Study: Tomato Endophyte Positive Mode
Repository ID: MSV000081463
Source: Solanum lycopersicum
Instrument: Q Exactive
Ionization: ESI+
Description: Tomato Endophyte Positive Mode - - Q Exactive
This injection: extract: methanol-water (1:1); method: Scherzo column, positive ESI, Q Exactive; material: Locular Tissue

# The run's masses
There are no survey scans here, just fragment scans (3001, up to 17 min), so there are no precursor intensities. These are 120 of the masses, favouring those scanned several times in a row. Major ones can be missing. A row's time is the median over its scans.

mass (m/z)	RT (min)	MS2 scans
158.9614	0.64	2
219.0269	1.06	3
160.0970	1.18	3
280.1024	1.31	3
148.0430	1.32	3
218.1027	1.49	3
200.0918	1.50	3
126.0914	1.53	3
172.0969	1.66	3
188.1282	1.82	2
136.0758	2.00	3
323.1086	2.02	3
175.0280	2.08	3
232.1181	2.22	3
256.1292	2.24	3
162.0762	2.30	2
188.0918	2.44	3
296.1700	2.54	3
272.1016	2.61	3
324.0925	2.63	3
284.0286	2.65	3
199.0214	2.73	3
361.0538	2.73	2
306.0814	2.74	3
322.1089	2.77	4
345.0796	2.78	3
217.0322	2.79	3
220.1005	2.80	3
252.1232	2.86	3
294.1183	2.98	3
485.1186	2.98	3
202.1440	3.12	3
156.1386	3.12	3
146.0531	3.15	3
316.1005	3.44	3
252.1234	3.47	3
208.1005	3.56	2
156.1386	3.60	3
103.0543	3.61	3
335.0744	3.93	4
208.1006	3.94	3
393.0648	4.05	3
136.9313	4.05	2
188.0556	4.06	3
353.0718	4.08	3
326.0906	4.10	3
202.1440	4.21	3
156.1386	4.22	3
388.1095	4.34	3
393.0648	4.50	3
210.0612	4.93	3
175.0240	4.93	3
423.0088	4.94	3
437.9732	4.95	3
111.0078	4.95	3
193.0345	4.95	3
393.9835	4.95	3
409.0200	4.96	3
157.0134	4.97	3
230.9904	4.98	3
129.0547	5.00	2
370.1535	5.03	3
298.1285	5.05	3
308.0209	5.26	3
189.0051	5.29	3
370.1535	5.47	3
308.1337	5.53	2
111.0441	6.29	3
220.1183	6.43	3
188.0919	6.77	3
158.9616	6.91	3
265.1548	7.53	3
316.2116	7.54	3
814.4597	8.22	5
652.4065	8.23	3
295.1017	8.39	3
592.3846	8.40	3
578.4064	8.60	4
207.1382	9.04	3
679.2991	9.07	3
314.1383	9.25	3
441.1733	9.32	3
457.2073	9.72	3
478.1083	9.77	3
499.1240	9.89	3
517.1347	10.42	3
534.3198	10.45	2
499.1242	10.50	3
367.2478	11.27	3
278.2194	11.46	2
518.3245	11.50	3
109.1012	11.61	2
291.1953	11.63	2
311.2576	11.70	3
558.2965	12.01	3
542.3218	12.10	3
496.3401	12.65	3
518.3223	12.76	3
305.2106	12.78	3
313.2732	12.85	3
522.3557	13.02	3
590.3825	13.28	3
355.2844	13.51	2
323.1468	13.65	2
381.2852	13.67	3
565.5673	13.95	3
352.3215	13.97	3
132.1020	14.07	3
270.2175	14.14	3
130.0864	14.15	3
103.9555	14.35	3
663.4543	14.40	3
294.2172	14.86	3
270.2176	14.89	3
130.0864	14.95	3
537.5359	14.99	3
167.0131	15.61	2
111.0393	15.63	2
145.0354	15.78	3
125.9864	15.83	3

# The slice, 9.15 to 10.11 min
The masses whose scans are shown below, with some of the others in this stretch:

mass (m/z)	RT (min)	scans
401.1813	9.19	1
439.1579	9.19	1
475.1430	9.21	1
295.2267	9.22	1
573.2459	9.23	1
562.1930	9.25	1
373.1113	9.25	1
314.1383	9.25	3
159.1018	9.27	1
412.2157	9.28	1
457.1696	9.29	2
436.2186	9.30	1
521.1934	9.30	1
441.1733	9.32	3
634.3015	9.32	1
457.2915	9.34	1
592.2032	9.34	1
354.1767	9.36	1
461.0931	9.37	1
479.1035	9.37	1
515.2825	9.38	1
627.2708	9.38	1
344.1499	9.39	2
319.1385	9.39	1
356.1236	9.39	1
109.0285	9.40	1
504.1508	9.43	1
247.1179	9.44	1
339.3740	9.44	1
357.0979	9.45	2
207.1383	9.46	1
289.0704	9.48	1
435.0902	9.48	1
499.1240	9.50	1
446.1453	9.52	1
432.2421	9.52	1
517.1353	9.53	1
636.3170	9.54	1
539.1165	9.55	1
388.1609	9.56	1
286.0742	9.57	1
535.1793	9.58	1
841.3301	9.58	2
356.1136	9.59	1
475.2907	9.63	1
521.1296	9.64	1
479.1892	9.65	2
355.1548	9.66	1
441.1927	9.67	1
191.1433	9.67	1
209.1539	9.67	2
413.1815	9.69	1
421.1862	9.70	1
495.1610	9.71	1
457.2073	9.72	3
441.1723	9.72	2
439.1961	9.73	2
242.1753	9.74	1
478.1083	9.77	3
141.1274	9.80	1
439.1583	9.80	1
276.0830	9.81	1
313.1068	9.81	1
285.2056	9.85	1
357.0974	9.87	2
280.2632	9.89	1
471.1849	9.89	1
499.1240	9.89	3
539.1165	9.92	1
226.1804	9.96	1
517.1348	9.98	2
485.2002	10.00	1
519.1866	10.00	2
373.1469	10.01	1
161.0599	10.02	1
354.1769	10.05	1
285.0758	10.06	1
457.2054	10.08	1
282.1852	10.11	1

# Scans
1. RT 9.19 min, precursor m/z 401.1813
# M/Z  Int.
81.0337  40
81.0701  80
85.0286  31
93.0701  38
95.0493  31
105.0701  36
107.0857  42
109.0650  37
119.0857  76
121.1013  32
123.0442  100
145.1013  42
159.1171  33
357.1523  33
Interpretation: Likely formula C19H28O9 ([M+H]+, ion C19H29O9+). (p = 0.86).
Annotated peaks:
- 159.1171 C12H15+
- 145.1013 C11H13+
- 123.0442 C7H7O2+
- 121.1013 C9H13+
- 119.0857 C9H11+
- 109.0650 C7H9O+
- 107.0857 C8H11+
- 105.0701 C8H9+
- 95.0493 C6H7O+
- 93.0701 C7H9+
- 85.0286 C4H5O2+
- 81.0701 C6H9+
- 81.0337 C5H5O+

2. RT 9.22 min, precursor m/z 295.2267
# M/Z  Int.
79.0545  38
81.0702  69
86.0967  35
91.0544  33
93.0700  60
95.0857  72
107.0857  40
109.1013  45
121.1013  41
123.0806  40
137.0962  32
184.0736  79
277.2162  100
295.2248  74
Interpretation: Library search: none. No confident formula. Neutral losses: H2O to 277.2162. Fragments with one fitting formula: 137.0962 C9H13O+, 123.0806 C8H11O+, 121.1013 C9H13+, 109.1013 C8H13+, 107.0857 C8H11+, 95.0857 C7H11+, 93.0700 C7H9+, 91.0544 C7H7+, 86.0967 C5H12N+, 81.0702 C6H9+, 79.0545 C6H7+.

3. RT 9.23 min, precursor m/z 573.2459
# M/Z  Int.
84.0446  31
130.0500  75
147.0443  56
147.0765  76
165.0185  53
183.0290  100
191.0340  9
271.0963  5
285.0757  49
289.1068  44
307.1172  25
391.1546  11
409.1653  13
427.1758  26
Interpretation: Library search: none. Tentative formulas, best first: C29H37N2O10+, score 0.08. Fragments with one fitting formula: 147.0765 C5H11N2O3+, 130.0500 C5H8NO3+, 84.0446 C4H6NO+.

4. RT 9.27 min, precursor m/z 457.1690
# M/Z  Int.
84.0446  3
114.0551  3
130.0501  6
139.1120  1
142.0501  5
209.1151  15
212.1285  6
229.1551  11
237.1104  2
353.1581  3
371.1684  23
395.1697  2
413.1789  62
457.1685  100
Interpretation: Likely formula C19H30O11 ([M+Na]+, ion C19H30NaO11+). This scan alone may not settle the call. (p = 0.85).
Annotated peaks:
- 457.1685 C19H30NaO11+ precursor
- 413.1789 C18H30NaO9+ (CO2 lost)
- 371.1684 C16H28NaO8+ (C3H2O3 lost)
- 353.1581 C16H26NaO7+
- 209.1151 C10H18NaO3+

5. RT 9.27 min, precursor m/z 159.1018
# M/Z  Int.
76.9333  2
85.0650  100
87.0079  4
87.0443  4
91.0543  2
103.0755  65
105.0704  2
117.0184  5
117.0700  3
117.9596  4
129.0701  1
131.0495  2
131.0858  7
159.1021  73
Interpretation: Likely formula C8H14O3 ([M+H]+, ion C8H15O3+). (p = 0.80).
Annotated peaks:
- 159.1021 C8H15O3+ precursor
- 103.0755 C5H11O2+ (C3H4O lost)
- 87.0079 C3H3O3+ (C5H12 lost)
- 85.0650 C5H9O+ (C3H6O2 lost)
Candidates for C8H14O3 [M+H]+, with the chance of each:
- oxolan-2-ylmethyl propanoate, CCC(=O)OCC1CCCO1 (0.41)
- 3-oxopropyl 3-methylbutanoate, CC(C)CC(=O)OCCC=O (0.04)
- something else (0.55)

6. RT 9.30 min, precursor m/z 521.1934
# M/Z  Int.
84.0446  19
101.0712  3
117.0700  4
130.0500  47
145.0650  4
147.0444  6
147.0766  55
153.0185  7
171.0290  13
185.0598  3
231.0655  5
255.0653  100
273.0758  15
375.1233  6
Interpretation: Ion formula probably C28H29N2O8+. (p = 0.53).
Annotated peaks:
- 375.1233 C23H19O5+
- 273.0758 C15H13O5+
- 255.0653 C15H11O4+
- 231.0655 C13H11O4+
- 171.0290 C7H7O5+
- 153.0185 C7H5O4+
- 147.0766 C5H11N2O3+
- 147.0444 C9H7O2+
- 130.0500 C5H8NO3+
- 117.0700 C9H9+
- 84.0446 C4H6NO+

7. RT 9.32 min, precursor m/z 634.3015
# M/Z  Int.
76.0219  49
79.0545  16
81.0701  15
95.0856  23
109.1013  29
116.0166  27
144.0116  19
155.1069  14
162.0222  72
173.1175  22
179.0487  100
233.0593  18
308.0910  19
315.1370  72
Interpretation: Ion formula probably C28H48N3O11S+. (p = 0.74). Likely class: Carboxylic acids and derivatives.
Annotated peaks:
- 173.1175 C9H17O3+
- 162.0222 C5H8NO3S+
- 155.1069 C9H15O2+
- 144.0116 C5H6NO2S+
- 116.0166 C4H6NOS+
- 109.1013 C8H13+
- 95.0856 C7H11+
- 81.0701 C6H9+
- 79.0545 C6H7+
- 76.0219 C2H6NS+

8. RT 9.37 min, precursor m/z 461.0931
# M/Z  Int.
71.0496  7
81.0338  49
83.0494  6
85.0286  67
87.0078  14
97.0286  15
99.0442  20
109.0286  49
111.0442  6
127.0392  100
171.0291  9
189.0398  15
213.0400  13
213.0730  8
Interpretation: Ion formula probably C18H21O14+. (p = 0.75).
Annotated peaks:
- 213.0400 C9H9O6+
- 189.0398 C7H9O6+
- 171.0291 C7H7O5+
- 127.0392 C6H7O3+
- 111.0442 C6H7O2+
- 109.0286 C6H5O2+
- 99.0442 C5H7O2+
- 97.0286 C5H5O2+
- 87.0078 C3H3O3+
- 85.0286 C4H5O2+
- 83.0494 C5H7O+
- 81.0338 C5H5O+
- 71.0496 C4H7O+

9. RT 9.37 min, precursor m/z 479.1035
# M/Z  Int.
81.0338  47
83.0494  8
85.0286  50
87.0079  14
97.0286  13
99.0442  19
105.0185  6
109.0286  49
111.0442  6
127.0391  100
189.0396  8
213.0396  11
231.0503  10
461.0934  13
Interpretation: Ion formula probably C18H23O15+. (p = 0.77).
Annotated peaks:
- 461.0934 C18H21O14+ (H2O lost)
- 231.0503 C9H11O7+
- 213.0396 C9H9O6+
- 189.0396 C7H9O6+
- 127.0391 C6H7O3+
- 111.0442 C6H7O2+
- 109.0286 C6H5O2+
- 105.0185 C3H5O4+
- 99.0442 C5H7O2+
- 97.0286 C5H5O2+
- 87.0079 C3H3O3+
- 85.0286 C4H5O2+
- 83.0494 C5H7O+
- 81.0338 C5H5O+

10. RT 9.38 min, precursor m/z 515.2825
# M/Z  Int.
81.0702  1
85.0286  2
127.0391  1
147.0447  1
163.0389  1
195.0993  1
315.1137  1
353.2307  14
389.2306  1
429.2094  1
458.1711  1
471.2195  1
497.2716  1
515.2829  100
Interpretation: Likely formula C24H44O10 ([M+Na]+, ion C24H44NaO10+). (p = 0.78).
Annotated peaks:
- 515.2829 C24H44NaO10+ precursor
- 497.2716 C24H42NaO9+ (H2O lost)
- 471.2195 C21H36NaO10+ (C3H8 lost)
- 429.2094 C19H34NaO9+ (C5H10O lost)
- 353.2307 C18H34NaO5+
- 195.0993 C9H16NaO3+
- 163.0389 C9H7O3+
- 147.0447 C9H7O2+
- 127.0391 C6H7O3+
- 85.0286 C4H5O2+
- 81.0702 C6H9+

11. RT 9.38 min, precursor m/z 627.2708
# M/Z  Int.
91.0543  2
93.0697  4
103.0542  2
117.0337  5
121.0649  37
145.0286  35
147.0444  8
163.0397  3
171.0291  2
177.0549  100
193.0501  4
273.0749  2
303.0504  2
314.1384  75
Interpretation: Ion formula C36H39N2O8+; adduct and structure open. (p = 1.00).
Annotated peaks:
- 314.1384 C18H20NO4+
- 177.0549 C10H9O3+
- 147.0444 C9H7O2+
- 145.0286 C9H5O2+
- 121.0649 C8H9O+
- 117.0337 C8H5O+
- 93.0697 C7H9+

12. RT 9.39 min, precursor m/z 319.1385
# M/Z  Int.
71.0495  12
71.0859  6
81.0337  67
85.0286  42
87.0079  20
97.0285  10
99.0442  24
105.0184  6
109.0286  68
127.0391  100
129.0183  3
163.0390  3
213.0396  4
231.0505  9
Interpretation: Ion formula C14H23O8+; adduct and structure open. (p = 1.00).
Annotated peaks:
- 231.0505 C9H11O7+ (C5H12O lost)
- 127.0391 C6H7O3+
- 109.0286 C6H5O2+
- 105.0184 C3H5O4+
- 99.0442 C5H7O2+
- 97.0285 C5H5O2+
- 87.0079 C3H3O3+
- 85.0286 C4H5O2+
- 81.0337 C5H5O+
- 71.0859 C5H11+
- 71.0495 C4H7O+

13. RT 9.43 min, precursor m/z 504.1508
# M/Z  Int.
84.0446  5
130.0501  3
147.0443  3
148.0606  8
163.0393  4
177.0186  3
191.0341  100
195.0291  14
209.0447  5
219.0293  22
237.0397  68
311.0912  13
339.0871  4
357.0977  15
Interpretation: Ion formula C24H26NO11+; adduct and structure open. (p = 0.98).
Annotated peaks:
- 357.0977 C19H17O7+
- 311.0912 C18H15O5+
- 237.0397 C11H9O6+
- 219.0293 C11H7O5+
- 209.0447 C10H9O5+
- 195.0291 C9H7O5+
- 191.0341 C10H7O4+
- 163.0393 C9H7O3+
- 148.0606 C5H10NO4+
- 84.0446 C4H6NO+

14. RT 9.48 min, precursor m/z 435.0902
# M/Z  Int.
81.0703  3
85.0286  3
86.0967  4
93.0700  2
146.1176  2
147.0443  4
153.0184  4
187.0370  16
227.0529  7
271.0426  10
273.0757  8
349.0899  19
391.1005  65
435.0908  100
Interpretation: Likely formula C18H20O11 ([M+Na]+, ion C18H20NaO11+). (p = 0.98).
Annotated peaks:
- 435.0908 C18H20NaO11+ precursor
- 391.1005 C17H20NaO9+ (CO2 lost)
- 349.0899 C15H18NaO8+ (C3H2O3 lost)
- 273.0757 C15H13O5+
- 271.0426 C9H12NaO8+
- 227.0529 C8H12NaO6+
- 187.0370 C9H8NaO3+
- 153.0184 C7H5O4+
- 147.0443 C9H7O2+
- 85.0286 C4H5O2+
- 81.0703 C6H9+
Candidates for C18H20O11 [M+Na]+, with the chance of each:
- O=C(O)C=Cc1ccc(OC2OC(COC(=O)CC(=O)O)C(O)C(O)C2O)cc1 (in silico) (0.05)
- O=C(O)CC(=O)OCC1OC(OC(=O)C=Cc2ccc(O)cc2)C(O)C(O)C1O (in silico) (0.05)
- something else (0.90)

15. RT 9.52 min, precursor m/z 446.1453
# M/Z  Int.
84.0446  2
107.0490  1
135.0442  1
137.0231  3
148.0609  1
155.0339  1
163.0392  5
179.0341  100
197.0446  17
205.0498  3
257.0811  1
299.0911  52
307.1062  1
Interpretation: Ion formula probably C22H24NO9+. (p = 0.73).
Annotated peaks:
- 299.0911 C17H15O5+
- 197.0446 C9H9O5+
- 179.0341 C9H7O4+
- 163.0392 C9H7O3+

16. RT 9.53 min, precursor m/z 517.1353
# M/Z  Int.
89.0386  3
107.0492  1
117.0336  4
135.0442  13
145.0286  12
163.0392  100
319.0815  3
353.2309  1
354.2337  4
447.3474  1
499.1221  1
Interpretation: Isochlorogenic acid A, O=C(C=Cc1ccc(O)c(O)c1)OC1CC(O)(C(=O)O)CC(OC(=O)C=Cc2ccc(O)c(O)c2)C1O or a close isomer (C25H24O12, [M+H]+). (p = 0.95).
Annotated peaks:
- 163.0392 C9H7O3+
- 145.0286 C9H5O2+
- 135.0442 C8H7O2+
- 117.0336 C8H5O+
Candidates for C25H24O12 [M+H]+, with the chance of each:
- Isochlorogenic acid A, O=C(C=Cc1ccc(O)c(O)c1)OC1CC(O)(C(=O)O)CC(OC(=O)C=Cc2ccc(O)c(O)c2)C1O (0.42)
- 3,4-di-O-caffeoylquinic acid, O=C(C=Cc1ccc(O)c(O)c1)OC1CC(O)(C(=O)O)CC(O)C1OC(=O)C=Cc1ccc(O)c(O)c1 (0.17)
- Cynarin, O=C(C=Cc1ccc(O)c(O)c1)OC1CC(OC(=O)C=Cc2ccc(O)c(O)c2)(C(=O)O)CC(O)C1O (0.13)
- 1,4-Dicaffeoylquinic acid, O=C(C=Cc1ccc(O)c(O)c1)OC1C(O)CC(OC(=O)C=Cc2ccc(O)c(O)c2)(C(=O)O)CC1O (0.06)
- something else (0.22)

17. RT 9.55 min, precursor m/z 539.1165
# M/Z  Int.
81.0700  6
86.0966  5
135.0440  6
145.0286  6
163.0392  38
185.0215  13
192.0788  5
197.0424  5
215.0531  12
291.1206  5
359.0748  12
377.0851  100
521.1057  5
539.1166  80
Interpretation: Elutes with scan 16, and together they fit one molecule, C25H24O12, as [M+H]+ there and [M+Na]+ here. Formula C25H24O12, ion [M+Na]+. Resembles Isochlorogenic acid A (O=C(C=Cc1ccc(O)c(O)c1)OC1CC(O)(C(=O)O)CC(OC(=O)C=Cc2ccc(O)c(O)c2)C1O) but not peak for peak; possibly an isomer.
Annotated peaks:
- 539.1166 C25H24NaO12+ precursor
- 521.1057 C25H22NaO11+ (H2O lost)
- 377.0851 C16H18NaO9+
- 359.0748 C16H16NaO8+
- 215.0531 C7H12NaO6+
- 197.0424 C7H10NaO5+
- 185.0215 C9H6NaO3+
- 163.0392 C9H7O3+

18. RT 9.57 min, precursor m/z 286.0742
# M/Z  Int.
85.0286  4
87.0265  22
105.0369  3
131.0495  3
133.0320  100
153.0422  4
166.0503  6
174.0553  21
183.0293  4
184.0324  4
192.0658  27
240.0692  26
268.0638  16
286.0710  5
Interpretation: Likely formula C12H15NO5S ([M+H]+, ion C12H16NO5S+). (p = 0.99).
Annotated peaks:
- 268.0638 C12H14NO4S+ (H2O lost)
- 240.0692 C11H14NO3S+ (CH2O2 lost)
- 192.0658 C10H10NO3+ (C2H6O2S lost)
- 183.0293 C8H7O5+
- 174.0553 C10H8NO2+
- 166.0503 C8H8NO3+
- 133.0320 C5H9O2S+
- 87.0265 C4H7S+
- 85.0286 C4H5O2+
Candidates for C12H15NO5S [M+H]+, with the chance of each:
- CSCCC(Nc1cc(C(=O)O)ccc1O)C(=O)O (in silico) (0.17)
- CSCCC(Nc1c(O)cccc1C(=O)O)C(=O)O (in silico) (0.03)
- something else (0.80)

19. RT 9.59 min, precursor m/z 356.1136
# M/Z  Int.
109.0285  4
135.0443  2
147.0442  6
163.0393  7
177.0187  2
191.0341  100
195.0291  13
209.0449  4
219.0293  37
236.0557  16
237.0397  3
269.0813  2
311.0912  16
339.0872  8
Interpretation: Ion formula C19H18NO6+; adduct and structure open. (p = 0.98).
Annotated peaks:
- 339.0872 C19H15O6+ (NH3 lost)
- 311.0912 C18H15O5+ (CH3NO lost)
- 236.0557 C11H10NO5+
- 219.0293 C11H7O5+
- 209.0449 C10H9O5+
- 195.0291 C9H7O5+
- 191.0341 C10H7O4+
- 163.0393 C9H7O3+
- 147.0442 C9H7O2+
- 109.0285 C6H5O2+

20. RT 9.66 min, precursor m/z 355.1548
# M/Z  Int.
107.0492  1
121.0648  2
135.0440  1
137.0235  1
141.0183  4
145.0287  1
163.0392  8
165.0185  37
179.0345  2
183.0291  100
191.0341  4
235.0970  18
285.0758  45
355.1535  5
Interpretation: Ion formula C21H23O5+; adduct and structure open. (p = 1.00). Likely class: Flavonoids.
Annotated peaks:
- 355.1535 C21H23O5+ precursor
- 285.0758 C16H13O5+ (C5H10 lost)
- 235.0970 C13H15O4+
- 183.0291 C8H7O5+
- 165.0185 C8H5O4+
- 163.0392 C9H7O3+

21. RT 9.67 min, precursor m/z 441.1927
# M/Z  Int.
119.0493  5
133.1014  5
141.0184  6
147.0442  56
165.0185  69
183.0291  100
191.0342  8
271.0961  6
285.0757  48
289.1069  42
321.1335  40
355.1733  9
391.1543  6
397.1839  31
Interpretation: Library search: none. Tentative formulas, best first: C25H29O7+, score 0.23. Fragments with one fitting formula: 133.1014 C10H13+.

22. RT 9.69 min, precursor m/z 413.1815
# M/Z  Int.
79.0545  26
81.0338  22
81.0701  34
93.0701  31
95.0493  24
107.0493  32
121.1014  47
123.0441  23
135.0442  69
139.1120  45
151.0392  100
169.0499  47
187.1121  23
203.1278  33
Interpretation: Likely formula C20H28O9 ([M+H]+, ion C20H29O9+). (p = 0.86).
Annotated peaks:
- 203.1278 C10H19O4+
- 187.1121 C13H15O+
- 169.0499 C8H9O4+
- 151.0392 C8H7O3+
- 139.1120 C9H15O+
- 135.0442 C8H7O2+
- 123.0441 C7H7O2+
- 121.1014 C9H13+
- 107.0493 C7H7O+
- 95.0493 C6H7O+
- 93.0701 C7H9+
- 81.0701 C6H9+
- 81.0338 C5H5O+
- 79.0545 C6H7+

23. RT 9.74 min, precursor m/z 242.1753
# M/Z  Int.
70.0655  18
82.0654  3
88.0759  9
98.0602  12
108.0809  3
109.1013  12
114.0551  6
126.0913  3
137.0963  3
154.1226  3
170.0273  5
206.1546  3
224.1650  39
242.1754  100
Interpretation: Ion formula C13H24NO3+; adduct and structure open. (p = 1.00).
Annotated peaks:
- 242.1754 C13H24NO3+ precursor
- 224.1650 C13H22NO2+ (H2O lost)
- 206.1546 C13H20NO+ (2 H2O lost)
- 154.1226 C9H16NO+ (C4H8O2 lost)
- 137.0963 C9H13O+
- 126.0913 C7H12NO+
- 114.0551 C5H8NO2+
- 109.1013 C8H13+
- 108.0809 C7H10N+
- 98.0602 C5H8NO+
- 88.0759 C4H10NO+
- 82.0654 C5H8N+
- 70.0655 C4H8N+

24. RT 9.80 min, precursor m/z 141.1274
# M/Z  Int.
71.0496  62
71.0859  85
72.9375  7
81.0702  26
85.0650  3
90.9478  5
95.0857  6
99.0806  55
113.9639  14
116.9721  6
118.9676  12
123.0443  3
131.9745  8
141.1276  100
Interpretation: Ion formula C9H17O+; adduct and structure open. (p = 1.00).
Annotated peaks:
- 141.1276 C9H17O+ precursor
- 99.0806 C6H11O+ (C3H6 lost)
- 95.0857 C7H11+ (C2H6O lost)
- 81.0702 C6H9+ (C3H8O lost)
- 71.0859 C5H11+ (C4H6O lost)
- 71.0496 C4H7O+ (C5H10 lost)

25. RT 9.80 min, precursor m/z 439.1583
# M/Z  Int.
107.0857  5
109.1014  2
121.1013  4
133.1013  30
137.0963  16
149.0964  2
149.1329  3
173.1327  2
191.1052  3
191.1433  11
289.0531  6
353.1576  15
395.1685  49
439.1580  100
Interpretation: Likely formula C19H28O10 ([M+Na]+, ion C19H28NaO10+). (p = 0.93).
Annotated peaks:
- 439.1580 C19H28NaO10+ precursor
- 395.1685 C18H28NaO8+ (CO2 lost)
- 353.1576 C16H26NaO7+ (C3H2O3 lost)
- 289.0531 C9H14NaO9+
- 191.1433 C13H19O+
- 191.1052 C10H16NaO2+
- 173.1327 C13H17+
- 149.1329 C11H17+
- 149.0964 C10H13O+
- 137.0963 C9H13O+
- 133.1013 C10H13+
- 121.1013 C9H13+
- 109.1014 C8H13+
- 107.0857 C8H11+

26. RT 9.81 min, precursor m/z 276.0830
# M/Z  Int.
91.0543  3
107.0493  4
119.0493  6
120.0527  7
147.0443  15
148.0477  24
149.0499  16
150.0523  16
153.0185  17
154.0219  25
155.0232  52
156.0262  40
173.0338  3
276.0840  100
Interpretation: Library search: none. No confident formula. Fragments with one fitting formula: 107.0493 C7H7O+, 91.0543 C7H7+.

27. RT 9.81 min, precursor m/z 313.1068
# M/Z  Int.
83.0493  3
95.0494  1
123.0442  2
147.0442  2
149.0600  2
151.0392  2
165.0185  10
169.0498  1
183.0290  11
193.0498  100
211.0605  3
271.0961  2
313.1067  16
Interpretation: Ion formula probably C18H17O5+. (p = 0.72).
Annotated peaks:
- 313.1067 C18H17O5+ precursor
- 193.0498 C10H9O4+
- 183.0290 C8H7O5+
- 165.0185 C8H5O4+

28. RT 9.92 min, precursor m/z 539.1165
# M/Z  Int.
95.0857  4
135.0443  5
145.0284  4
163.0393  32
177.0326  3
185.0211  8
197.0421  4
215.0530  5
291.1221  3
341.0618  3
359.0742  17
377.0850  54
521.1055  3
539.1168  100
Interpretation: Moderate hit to Isochlorogenic acid A, O=C(C=Cc1ccc(O)c(O)c1)OC1CC(O)(C(=O)O)CC(OC(=O)C=Cc2ccc(O)c(O)c2)C1O; C25H24O12 as [M+Na]+. The formula is firmer than the structure. Ambiguous: 3,4-di-O-caffeoylquinic acid (O=C(C=Cc1ccc(O)c(O)c1)OC1CC(O)(C(=O)O)CC(O)C1OC(=O)C=Cc1ccc(O)c(O)c1) fits too.
Annotated peaks:
- 539.1168 C25H24NaO12+ precursor
- 521.1055 C25H22NaO11+ (H2O lost)
- 377.0850 C16H18NaO9+
- 359.0742 C16H16NaO8+
- 215.0530 C7H12NaO6+
- 197.0421 C7H10NaO5+
- 185.0211 C9H6NaO3+
- 163.0393 C9H7O3+

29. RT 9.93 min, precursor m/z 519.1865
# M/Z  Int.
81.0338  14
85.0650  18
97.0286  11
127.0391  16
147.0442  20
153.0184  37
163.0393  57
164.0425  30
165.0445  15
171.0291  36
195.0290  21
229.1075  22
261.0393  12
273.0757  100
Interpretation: Likely formula C26H30O11 ([M+H]+, ion C26H31O11+). (p = 0.98). Likely class: Flavonoids.
Annotated peaks:
- 273.0757 C15H13O5+
- 261.0393 C13H9O6+
- 229.1075 C11H17O5+
- 195.0290 C9H7O5+
- 171.0291 C7H7O5+
- 163.0393 C9H7O3+
- 153.0184 C7H5O4+
- 147.0442 C9H7O2+
- 127.0391 C6H7O3+
- 97.0286 C5H5O2+
- 85.0650 C5H9O+
- 81.0338 C5H5O+
Candidates for C26H30O11 [M+H]+, with the chance of each:
- CCC(C)C(=O)OCC1OC(Oc2cc(O)c3c(c2)OC(c2ccc(O)cc2)CC3=O)C(O)C(O)C1O (in silico) (0.09)
- CC(C)CC(=O)OCC1OC(Oc2cc(O)c3c(c2)OC(c2ccc(O)cc2)CC3=O)C(O)C(O)C1O (in silico) (0.06)
- something else (0.85)

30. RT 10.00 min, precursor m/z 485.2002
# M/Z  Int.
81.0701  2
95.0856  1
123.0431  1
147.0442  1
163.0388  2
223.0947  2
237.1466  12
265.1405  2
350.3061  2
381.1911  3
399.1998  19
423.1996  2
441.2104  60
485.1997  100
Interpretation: Likely formula C21H34O11 ([M+Na]+, ion C21H34NaO11+). (p = 0.96).
Annotated peaks:
- 485.1997 C21H34NaO11+ precursor
- 441.2104 C20H34NaO9+ (CO2 lost)
- 399.1998 C18H32NaO8+ (C3H2O3 lost)
- 381.1911 C20H29O7+
- 237.1466 C12H22NaO3+

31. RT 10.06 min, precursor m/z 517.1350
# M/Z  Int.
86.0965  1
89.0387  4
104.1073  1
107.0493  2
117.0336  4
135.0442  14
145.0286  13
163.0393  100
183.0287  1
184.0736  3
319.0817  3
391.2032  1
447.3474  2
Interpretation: Comes out with scan 28, and the two masses fit one molecule, C25H24O12, as [M+Na]+ there and [M+H]+ here. Isochlorogenic acid A, O=C(C=Cc1ccc(O)c(O)c1)OC1CC(O)(C(=O)O)CC(OC(=O)C=Cc2ccc(O)c(O)c2)C1O or a close isomer (C25H24O12, [M+H]+). (p = 0.95).
Annotated peaks:
- 163.0393 C9H7O3+
- 145.0286 C9H5O2+
- 135.0442 C8H7O2+
- 117.0336 C8H5O+
Candidates for C25H24O12 [M+H]+, with the chance of each:
- Isochlorogenic acid A, O=C(C=Cc1ccc(O)c(O)c1)OC1CC(O)(C(=O)O)CC(OC(=O)C=Cc2ccc(O)c(O)c2)C1O (0.42)
- 3,4-di-O-caffeoylquinic acid, O=C(C=Cc1ccc(O)c(O)c1)OC1CC(O)(C(=O)O)CC(O)C1OC(=O)C=Cc1ccc(O)c(O)c1 (0.17)
- Cynarin, O=C(C=Cc1ccc(O)c(O)c1)OC1CC(OC(=O)C=Cc2ccc(O)c(O)c2)(C(=O)O)CC(O)C1O (0.13)
- 1,4-Dicaffeoylquinic acid, O=C(C=Cc1ccc(O)c(O)c1)OC1C(O)CC(OC(=O)C=Cc2ccc(O)c(O)c2)(C(=O)O)CC1O (0.06)
- something else (0.22)

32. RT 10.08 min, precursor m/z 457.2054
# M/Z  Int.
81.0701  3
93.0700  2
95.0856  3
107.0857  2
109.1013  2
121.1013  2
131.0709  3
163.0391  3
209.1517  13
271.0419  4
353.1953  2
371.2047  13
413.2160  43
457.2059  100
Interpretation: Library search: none. Tentative formulas, best first: C20H34NaO10+, score 0.30. Neutral losses: CO2 to 413.2160, C3H2O3 to 371.2047. Fragments with one fitting formula: 131.0709 C6H11O3+, 107.0857 C8H11+, 95.0856 C7H11+, 81.0701 C6H9+.

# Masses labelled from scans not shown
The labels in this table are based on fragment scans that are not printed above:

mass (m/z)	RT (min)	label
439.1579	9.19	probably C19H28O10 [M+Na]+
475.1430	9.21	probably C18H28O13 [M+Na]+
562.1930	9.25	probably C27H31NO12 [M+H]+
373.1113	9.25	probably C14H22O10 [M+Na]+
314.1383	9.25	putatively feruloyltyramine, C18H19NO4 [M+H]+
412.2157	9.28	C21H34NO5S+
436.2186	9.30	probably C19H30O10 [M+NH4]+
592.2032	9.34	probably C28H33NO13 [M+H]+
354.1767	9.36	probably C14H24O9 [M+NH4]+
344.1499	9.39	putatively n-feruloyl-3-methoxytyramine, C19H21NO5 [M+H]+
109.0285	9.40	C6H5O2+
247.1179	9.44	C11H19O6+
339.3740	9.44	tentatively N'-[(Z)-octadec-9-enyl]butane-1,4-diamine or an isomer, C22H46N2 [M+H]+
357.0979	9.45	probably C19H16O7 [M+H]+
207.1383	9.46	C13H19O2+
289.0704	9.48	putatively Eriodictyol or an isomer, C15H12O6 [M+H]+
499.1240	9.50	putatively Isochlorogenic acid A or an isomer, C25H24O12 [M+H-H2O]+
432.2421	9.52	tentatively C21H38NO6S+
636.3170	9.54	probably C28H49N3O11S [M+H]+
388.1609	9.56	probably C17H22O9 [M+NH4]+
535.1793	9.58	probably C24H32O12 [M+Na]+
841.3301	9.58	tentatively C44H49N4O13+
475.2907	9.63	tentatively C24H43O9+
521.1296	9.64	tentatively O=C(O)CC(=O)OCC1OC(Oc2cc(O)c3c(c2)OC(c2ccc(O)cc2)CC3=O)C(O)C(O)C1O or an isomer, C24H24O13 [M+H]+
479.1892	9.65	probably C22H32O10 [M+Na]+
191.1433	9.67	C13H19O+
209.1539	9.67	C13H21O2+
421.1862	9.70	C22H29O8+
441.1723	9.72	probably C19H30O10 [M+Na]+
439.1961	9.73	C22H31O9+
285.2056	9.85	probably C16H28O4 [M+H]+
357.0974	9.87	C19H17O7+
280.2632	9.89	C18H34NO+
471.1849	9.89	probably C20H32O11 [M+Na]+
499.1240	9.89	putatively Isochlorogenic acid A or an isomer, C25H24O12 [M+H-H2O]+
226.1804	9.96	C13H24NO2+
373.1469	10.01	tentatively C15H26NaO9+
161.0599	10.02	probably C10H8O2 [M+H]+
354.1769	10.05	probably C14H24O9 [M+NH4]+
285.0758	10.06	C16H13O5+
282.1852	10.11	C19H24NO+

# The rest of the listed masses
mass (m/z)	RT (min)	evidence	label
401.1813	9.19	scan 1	probably C19H28O9 [M+H]+
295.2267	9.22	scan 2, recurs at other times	unassigned (perhaps background, or a peak's tail)
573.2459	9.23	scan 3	unassigned
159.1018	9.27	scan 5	probably C8H14O3 [M+H]+
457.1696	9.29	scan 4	probably C19H30O11 [M+Na]+
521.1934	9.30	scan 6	tentatively C28H29N2O8+
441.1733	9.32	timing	probably [M+Na]+ of the molecule that gives 436.2186 (C19H30O10)
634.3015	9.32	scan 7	tentatively C28H48N3O11S+
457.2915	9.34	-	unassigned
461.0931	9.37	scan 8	tentatively C18H21O14+
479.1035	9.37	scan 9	tentatively C18H23O15+
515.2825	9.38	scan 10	probably C24H44O10 [M+Na]+
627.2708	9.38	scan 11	C36H39N2O8+
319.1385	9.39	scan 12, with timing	probably [M+H-H2O]+ of the molecule that gives 354.1767 (C14H24O9)
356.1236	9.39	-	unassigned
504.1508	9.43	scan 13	C24H26NO11+
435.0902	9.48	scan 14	probably C18H20O11 [M+Na]+
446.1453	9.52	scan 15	tentatively C22H24NO9+
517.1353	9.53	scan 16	Isochlorogenic acid A or an isomer, C25H24O12 [M+H]+
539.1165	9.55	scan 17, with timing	probably [M+Na]+ of the molecule that gives 517.1353 (Isochlorogenic acid A or an isomer)
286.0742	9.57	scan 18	probably C12H15NO5S [M+H]+
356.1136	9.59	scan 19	C19H18NO6+
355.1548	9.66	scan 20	C21H23O5+
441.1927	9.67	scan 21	unassigned
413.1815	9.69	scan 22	probably C20H28O9 [M+H]+
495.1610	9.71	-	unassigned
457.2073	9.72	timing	probably [M+H]+ of the molecule that gives 479.1892 (C22H32O10)
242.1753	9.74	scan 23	C13H24NO3+
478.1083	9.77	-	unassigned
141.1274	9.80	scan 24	C9H17O+
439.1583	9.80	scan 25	probably C19H28O10 [M+Na]+
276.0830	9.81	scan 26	unassigned
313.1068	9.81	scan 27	tentatively C18H17O5+
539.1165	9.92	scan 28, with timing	probably [M+Na]+ of the molecule that gives 517.1348 (Isochlorogenic acid A or an isomer)
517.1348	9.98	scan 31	Isochlorogenic acid A or an isomer, C25H24O12 [M+H]+
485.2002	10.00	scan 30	probably C21H34O11 [M+Na]+
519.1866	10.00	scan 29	probably C26H30O11 [M+H]+
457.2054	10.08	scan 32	unassigned

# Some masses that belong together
- At 9.30 min, 2 masses probably come from one molecule, C19H30O10: 436.2186 [M+NH4]+ and 441.1733 [M+Na]+.
- At 9.36 min, 2 masses probably come from one molecule, C14H24O9: 354.1767 [M+NH4]+ and 319.1385 [M+H-H2O]+.
- At 9.53 min, 2 masses probably come from one molecule, Isochlorogenic acid A or an isomer (C25H24O12): 517.1353 [M+H]+ and 539.1165 [M+Na]+.
- At 9.65 min, 2 masses probably come from one molecule, C22H32O10: 479.1892 [M+Na]+ and 457.2073 [M+H]+.
- At 9.98 min, 2 masses probably come from one molecule, Isochlorogenic acid A or an isomer (C25H24O12): 517.1348 [M+H]+ and 539.1165 [M+Na]+.